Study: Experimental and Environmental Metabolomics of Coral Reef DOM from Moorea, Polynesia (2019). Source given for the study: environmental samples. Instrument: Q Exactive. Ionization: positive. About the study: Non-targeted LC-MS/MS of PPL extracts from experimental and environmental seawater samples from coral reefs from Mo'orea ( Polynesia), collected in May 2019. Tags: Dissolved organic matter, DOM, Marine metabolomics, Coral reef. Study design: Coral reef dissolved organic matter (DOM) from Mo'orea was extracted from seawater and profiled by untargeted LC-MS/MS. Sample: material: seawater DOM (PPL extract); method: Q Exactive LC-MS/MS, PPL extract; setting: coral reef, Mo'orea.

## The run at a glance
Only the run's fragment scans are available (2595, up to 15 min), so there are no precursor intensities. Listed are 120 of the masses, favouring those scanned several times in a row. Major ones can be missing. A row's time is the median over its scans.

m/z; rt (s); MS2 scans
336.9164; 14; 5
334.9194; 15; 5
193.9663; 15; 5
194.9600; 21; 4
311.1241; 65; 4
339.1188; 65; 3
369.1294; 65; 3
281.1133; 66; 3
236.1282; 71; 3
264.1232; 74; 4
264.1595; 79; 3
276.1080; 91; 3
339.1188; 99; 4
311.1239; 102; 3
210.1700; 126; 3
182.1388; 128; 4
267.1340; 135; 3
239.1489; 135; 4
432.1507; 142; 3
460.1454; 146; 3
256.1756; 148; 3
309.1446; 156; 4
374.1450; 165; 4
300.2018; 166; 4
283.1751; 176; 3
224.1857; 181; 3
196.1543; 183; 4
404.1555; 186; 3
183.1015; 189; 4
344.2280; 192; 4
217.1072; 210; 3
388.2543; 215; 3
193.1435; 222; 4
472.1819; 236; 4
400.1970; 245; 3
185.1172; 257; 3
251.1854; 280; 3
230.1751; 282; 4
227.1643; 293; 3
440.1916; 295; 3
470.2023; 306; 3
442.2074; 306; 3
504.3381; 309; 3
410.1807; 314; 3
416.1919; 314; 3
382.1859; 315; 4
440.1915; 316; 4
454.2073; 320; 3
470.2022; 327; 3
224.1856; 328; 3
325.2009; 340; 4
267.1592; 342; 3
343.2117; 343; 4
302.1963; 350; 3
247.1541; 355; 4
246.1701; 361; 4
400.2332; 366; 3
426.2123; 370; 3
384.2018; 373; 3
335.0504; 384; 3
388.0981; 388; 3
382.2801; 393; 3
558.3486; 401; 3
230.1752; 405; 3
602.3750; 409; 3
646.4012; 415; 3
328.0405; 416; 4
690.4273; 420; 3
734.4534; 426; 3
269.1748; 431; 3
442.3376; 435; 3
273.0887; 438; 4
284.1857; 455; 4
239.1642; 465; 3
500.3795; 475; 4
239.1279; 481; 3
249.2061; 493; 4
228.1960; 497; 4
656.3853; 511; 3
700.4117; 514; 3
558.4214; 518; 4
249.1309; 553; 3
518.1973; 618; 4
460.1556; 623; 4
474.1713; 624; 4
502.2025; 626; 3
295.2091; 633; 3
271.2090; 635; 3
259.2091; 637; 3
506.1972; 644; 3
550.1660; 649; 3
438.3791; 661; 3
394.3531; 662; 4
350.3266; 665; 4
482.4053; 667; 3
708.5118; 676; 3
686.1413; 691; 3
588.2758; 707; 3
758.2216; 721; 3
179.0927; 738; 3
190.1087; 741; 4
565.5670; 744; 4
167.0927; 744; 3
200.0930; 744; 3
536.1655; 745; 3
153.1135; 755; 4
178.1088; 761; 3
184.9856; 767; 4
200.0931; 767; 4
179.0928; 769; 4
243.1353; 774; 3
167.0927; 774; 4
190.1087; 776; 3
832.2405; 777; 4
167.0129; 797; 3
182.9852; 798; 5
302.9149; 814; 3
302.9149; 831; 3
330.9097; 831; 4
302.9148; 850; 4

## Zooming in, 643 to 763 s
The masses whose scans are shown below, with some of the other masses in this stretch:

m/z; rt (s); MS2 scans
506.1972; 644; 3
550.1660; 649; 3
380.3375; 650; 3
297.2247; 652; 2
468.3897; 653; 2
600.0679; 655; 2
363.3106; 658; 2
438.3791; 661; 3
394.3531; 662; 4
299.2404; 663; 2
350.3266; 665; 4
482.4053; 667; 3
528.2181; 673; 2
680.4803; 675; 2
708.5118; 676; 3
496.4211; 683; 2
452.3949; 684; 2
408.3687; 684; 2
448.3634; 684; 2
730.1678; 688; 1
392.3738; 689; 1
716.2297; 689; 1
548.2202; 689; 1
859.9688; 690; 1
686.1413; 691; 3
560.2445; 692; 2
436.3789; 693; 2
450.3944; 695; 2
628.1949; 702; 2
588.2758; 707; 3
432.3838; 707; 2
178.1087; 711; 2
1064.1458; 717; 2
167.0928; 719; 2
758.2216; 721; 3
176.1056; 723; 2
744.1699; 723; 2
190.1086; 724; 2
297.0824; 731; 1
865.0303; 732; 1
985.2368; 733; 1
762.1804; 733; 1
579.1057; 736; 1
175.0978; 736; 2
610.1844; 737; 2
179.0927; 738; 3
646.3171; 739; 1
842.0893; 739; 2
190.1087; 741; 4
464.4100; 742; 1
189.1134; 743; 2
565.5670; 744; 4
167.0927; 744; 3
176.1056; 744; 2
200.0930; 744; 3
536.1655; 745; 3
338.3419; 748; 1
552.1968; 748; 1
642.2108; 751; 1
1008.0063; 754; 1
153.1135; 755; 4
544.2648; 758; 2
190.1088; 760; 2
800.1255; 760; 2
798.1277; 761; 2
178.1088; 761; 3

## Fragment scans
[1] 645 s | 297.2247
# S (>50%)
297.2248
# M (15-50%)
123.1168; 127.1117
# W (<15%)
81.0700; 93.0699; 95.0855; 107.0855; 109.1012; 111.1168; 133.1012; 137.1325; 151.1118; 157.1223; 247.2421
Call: Ion formula probably C18H33OS+. Estimated probability 0.64.
Assigned peaks: 81.0700: C6H9+; 93.0699: C7H9+; 95.0855: C7H11+; 107.0855: C8H11+; 109.1012: C8H13+; 111.1168: C8H15+; 123.1168: C9H15+; 127.1117: C8H15O+; 133.1012: C10H13+; 137.1325: C10H17+; 151.1118: C10H15O+; 247.2421: C18H31+ (H2OS lost); 297.2248: precursor

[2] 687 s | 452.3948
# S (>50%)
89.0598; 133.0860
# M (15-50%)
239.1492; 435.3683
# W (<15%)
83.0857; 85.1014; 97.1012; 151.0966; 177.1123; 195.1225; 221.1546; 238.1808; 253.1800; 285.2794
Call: [M+NH4]+ of C24H50O6; a weak lead is CCCCCCCCCCCCCCOCCOCCOCCOCCOCCO or something close to it. Estimated probability 0.52. Class: Organooxygen compounds.
Assigned peaks: 85.1014: C6H13+; 151.0966: C6H15O4+; 221.1546: C14H21O2+; 238.1808: C14H24NO2+; 239.1492: C10H23O6+; 435.3683: C24H51O6+ (NH3 lost)
Possible structures for C24H50O6 [M+NH4]+ (probability): CCCCCCCCCCCCCCOCCOCCOCCOCCOCCO (0.22); not listed (0.78)

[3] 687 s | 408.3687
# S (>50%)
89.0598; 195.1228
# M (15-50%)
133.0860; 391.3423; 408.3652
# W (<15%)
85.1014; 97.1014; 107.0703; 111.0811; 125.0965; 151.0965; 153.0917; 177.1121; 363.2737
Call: [M+NH4]+ of C22H46O5; a weak lead is 2-[2-[2-(2-tetradecoxyethoxy)ethoxy]ethoxy]ethanol, CCCCCCCCCCCCCCOCCOCCOCCOCCO or something close to it. Estimated probability 0.68.
Assigned peaks: 85.1014: C6H13+; 107.0703: C4H11O3+; 151.0965: C6H15O4+; 195.1228: C8H19O5+; 391.3423: C22H47O5+ (NH3 lost); 408.3652: precursor

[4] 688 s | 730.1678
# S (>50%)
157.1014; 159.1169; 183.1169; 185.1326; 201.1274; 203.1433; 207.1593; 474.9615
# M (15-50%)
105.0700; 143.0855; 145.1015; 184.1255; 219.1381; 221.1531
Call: Fragments with one fitting formula: 159.1169 C12H15+, 157.1014 C12H13+, 145.1015 C11H13+, 143.0855 C11H11+, 105.0700 C8H9+.

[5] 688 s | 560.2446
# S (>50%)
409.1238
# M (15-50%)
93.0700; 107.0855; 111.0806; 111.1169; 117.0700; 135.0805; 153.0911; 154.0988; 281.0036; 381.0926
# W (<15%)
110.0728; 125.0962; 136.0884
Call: Fragments with one fitting formula: 153.0911 C9H13O2+, 135.0805 C9H11O+, 125.0962 C8H13O+, 117.0700 C9H9+, 111.1169 C8H15+, 111.0806 C7H11O+, 107.0855 C8H11+, 93.0700 C7H9+.

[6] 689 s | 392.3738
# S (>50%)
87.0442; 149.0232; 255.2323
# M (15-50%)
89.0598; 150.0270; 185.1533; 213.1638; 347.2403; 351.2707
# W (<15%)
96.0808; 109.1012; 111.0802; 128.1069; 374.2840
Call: Composition C22H50NO4+; not identified further. A better scan would help confirm this.

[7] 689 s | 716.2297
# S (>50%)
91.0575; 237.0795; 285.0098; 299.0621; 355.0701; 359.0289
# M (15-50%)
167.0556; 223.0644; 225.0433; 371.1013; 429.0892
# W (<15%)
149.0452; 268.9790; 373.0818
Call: Reads as siloxane background ion. Estimated probability 0.95.

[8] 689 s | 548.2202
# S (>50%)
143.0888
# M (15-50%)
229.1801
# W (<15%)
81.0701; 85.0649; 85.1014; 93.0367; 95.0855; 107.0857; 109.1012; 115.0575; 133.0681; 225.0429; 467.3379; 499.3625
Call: Reads as siloxane background ion. A better scan would help confirm this. Estimated probability 0.93.

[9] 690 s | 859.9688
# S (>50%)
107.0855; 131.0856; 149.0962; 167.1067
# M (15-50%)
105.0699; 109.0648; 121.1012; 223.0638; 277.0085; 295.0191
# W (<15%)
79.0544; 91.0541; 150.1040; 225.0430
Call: Fragments with one fitting formula: 167.1067 C10H15O2+, 149.0962 C10H13O+, 131.0856 C10H11+, 121.1012 C9H13+, 109.0648 C7H9O+, 107.0855 C8H11+, 105.0699 C8H9+, 91.0541 C7H7+, 79.0544 C6H7+.

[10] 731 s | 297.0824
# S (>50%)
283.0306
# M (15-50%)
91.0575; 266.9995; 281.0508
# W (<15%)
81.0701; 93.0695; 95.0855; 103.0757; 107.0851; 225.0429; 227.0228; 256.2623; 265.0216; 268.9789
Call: Probably not a sample metabolite as such: iron adduct ion, FeC10H25O4S+. Estimated probability 0.68.

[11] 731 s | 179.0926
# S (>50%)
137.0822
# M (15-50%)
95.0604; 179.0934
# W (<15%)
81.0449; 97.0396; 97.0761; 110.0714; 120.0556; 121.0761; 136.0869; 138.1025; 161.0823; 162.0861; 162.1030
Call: Likely formula C8H10N4O ([M+H]+, ion C8H11N4O+). Estimated probability 0.82.
Assigned peaks: 81.0449: C4H5N2+ (C4H6N2O lost); 95.0604: C5H7N2+ (C3H4N2O lost); 97.0396: C4H5N2O+ (C4H6N2 lost); 97.0761: C5H9N2+ (C3H2N2O lost); 110.0714: C5H8N3+ (C3H3NO lost); 120.0556: C6H6N3+ (C2H5NO lost); 121.0761: C7H9N2+ (CH2N2O lost); 136.0869: C7H10N3+ (HNCO lost); 137.0822: C6H9N4+ (C2H2O lost); 161.0823: C8H9N4+ (H2O lost); 179.0934: precursor

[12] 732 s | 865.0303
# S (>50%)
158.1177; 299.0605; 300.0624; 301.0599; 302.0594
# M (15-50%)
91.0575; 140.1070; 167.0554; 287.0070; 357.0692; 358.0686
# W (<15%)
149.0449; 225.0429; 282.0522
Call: Fragments with one fitting formula: 158.1177 C8H16NO2+, 149.0449 C5H9O5+, 140.1070 C8H14NO+.

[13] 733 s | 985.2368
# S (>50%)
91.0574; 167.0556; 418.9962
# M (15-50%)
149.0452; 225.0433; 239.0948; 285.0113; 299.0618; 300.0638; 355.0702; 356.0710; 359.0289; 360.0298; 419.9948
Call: Reads as siloxane background ion. Estimated probability 0.95.

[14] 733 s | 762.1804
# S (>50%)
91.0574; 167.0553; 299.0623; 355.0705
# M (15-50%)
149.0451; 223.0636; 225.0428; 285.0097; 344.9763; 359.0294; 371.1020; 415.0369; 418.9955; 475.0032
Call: Reads as siloxane background ion. Estimated probability 0.95.

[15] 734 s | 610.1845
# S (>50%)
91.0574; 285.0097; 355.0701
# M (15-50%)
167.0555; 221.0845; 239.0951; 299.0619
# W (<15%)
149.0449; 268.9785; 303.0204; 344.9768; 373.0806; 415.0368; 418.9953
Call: Reads as siloxane background ion. Estimated probability 0.95.

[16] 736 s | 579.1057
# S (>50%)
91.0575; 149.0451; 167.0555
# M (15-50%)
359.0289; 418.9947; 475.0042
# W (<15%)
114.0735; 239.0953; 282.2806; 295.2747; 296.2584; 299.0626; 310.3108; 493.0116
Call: Reads as siloxane background ion. Estimated probability 0.95.

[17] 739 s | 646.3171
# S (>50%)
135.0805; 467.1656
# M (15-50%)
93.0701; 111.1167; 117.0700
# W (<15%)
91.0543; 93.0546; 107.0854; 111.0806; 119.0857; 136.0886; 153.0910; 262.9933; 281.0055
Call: Fragments with one fitting formula: 135.0805 C9H11O+, 119.0857 C9H11+, 117.0700 C9H9+, 111.1167 C8H15+, 111.0806 C7H11O+, 107.0854 C8H11+, 93.0701 C7H9+, 93.0546 C3H9O3+, 91.0543 C7H7+.

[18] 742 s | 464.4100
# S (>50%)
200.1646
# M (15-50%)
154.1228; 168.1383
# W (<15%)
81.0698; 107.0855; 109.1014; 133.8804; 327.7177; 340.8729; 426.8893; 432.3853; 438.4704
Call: Likely formula C29H53NO3 ([M+H]+, ion C29H54NO3+). Estimated probability 0.87.
Assigned peaks: 109.1014: C8H13+; 154.1228: C9H16NO+; 168.1383: C10H18NO+; 200.1646: C11H22NO2+

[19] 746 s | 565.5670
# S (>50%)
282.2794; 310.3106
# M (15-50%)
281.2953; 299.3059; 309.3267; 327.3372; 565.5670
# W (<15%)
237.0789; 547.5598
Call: Likely N-[2-(hexadecanoylamino)ethyl]octadecanamide, CCCCCCCCCCCCCCCCCC(=O)NCCNC(=O)CCCCCCCCCCCCCCC or a close isomer (C36H72N2O2, [M+H]+). Estimated probability 0.73. Class: Fatty Acyls.
Assigned peaks: 281.2953: C18H37N2+; 282.2794: C18H36NO+; 299.3059: C18H39N2O+; 309.3267: C20H41N2+; 310.3106: C20H40NO+; 327.3372: C20H43N2O+; 565.5670: precursor

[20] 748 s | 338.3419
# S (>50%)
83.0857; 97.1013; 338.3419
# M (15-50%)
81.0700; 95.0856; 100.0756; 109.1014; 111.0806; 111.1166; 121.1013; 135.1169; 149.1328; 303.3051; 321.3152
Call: Likely formula C22H43NO ([M+H]+, ion C22H44NO+). Estimated probability 0.98. Class: Fatty Acyls.
Assigned peaks: 81.0700: C6H9+; 83.0857: C6H11+; 95.0856: C7H11+; 97.1013: C7H13+; 100.0756: C5H10NO+; 109.1014: C8H13+; 111.0806: C7H11O+; 111.1166: C8H15+; 121.1013: C9H13+; 135.1169: C10H15+; 149.1328: C11H17+; 303.3051: C22H39+ (H2O + NH3 lost); 321.3152: C22H41O+ (NH3 lost); 338.3419: precursor

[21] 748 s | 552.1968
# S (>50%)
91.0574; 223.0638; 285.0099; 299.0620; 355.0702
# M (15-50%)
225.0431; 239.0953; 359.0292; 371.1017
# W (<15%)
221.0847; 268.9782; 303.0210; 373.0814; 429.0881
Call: Reads as siloxane background ion. Estimated probability 0.95.

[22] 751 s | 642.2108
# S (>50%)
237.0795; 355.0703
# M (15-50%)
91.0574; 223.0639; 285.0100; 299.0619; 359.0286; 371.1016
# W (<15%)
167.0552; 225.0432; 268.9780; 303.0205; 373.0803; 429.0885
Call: Reads as siloxane background ion. Estimated probability 0.95.

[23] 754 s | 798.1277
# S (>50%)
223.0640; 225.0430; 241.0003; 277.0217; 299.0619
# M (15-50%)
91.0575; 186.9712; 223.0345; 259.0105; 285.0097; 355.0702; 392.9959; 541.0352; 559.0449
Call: Reads as siloxane background ion. Estimated probability 0.95.

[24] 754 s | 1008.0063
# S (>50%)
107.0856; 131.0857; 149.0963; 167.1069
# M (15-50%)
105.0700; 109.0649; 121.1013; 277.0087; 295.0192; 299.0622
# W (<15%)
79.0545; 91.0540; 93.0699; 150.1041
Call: Fragments with one fitting formula: 167.1069 C10H15O2+, 149.0963 C10H13O+, 131.0857 C10H11+, 121.1013 C9H13+, 109.0649 C7H9O+, 107.0856 C8H11+, 105.0700 C8H9+, 93.0699 C7H9+, 91.0540 C7H7+, 79.0545 C6H7+.

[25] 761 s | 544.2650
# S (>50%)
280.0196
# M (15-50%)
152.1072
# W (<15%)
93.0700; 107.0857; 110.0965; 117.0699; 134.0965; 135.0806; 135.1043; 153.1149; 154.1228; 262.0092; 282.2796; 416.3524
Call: Ranked ion formulas (unconfirmed): C28H38N3O8+ 0.23. Fragments with one fitting formula: 154.1228 C9H16NO+, 152.1072 C9H14NO+, 135.0806 C9H11O+, 134.0965 C9H12N+, 117.0699 C9H9+, 110.0965 C7H12N+, 107.0857 C8H11+, 93.0700 C7H9+.

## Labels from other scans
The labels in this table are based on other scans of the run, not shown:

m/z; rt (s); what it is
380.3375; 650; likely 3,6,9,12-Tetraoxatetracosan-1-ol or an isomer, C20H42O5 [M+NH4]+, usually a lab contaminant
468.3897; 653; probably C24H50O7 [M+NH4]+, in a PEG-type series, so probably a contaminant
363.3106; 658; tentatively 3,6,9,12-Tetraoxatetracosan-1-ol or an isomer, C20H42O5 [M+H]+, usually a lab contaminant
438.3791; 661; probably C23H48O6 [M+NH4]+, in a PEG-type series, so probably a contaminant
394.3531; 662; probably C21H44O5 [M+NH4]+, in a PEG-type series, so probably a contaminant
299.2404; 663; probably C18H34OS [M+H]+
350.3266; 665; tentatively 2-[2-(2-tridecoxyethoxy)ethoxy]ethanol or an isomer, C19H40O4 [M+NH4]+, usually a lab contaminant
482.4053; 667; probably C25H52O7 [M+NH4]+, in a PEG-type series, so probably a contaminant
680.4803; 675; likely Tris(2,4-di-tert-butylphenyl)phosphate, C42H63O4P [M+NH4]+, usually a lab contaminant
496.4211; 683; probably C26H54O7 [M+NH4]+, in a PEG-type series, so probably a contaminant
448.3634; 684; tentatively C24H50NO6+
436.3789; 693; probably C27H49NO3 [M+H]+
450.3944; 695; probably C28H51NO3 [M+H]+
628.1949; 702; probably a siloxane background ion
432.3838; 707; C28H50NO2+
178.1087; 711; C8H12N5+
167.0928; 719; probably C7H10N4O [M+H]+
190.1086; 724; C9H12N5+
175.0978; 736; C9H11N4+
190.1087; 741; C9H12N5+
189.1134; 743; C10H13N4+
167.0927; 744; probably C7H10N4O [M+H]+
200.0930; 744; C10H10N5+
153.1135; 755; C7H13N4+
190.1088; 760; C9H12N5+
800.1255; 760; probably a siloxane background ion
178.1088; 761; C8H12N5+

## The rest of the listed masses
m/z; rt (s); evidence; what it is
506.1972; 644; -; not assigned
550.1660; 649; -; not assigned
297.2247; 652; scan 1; tentatively C18H33OS+
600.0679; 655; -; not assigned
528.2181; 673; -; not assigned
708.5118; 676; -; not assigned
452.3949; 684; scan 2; tentatively CCCCCCCCCCCCCCOCCOCCOCCOCCOCCO or an isomer, C24H50O6 [M+NH4]+, usually a lab contaminant
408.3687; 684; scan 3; tentatively 2-[2-[2-(2-tetradecoxyethoxy)ethoxy]ethoxy]ethanol or an isomer, C22H46O5 [M+NH4]+, usually a lab contaminant
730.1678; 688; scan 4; not assigned
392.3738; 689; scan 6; probably C22H50NO4+
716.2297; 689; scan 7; probably a siloxane background ion
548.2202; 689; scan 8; probably a siloxane background ion
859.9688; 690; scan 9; not assigned
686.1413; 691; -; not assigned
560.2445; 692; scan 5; not assigned
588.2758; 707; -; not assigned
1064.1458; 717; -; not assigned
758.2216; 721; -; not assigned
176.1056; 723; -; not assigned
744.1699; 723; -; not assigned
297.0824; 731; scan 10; probably an iron adduct ion
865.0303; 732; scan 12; not assigned
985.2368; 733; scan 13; probably a siloxane background ion
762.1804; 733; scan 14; probably a siloxane background ion
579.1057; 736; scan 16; probably a siloxane background ion
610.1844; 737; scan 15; probably a siloxane background ion
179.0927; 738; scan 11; probably C8H10N4O [M+H]+
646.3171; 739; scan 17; not assigned
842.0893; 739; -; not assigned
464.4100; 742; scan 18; probably C29H53NO3 [M+H]+
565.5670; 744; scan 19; likely N-[2-(hexadecanoylamino)ethyl]octadecanamide or an isomer, C36H72N2O2 [M+H]+, usually a lab contaminant
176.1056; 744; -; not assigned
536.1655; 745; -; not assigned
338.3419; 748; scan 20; probably C22H43NO [M+H]+
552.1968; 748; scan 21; probably a siloxane background ion
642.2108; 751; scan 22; probably a siloxane background ion
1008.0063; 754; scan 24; not assigned
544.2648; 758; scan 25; not assigned
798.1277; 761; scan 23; probably a siloxane background ion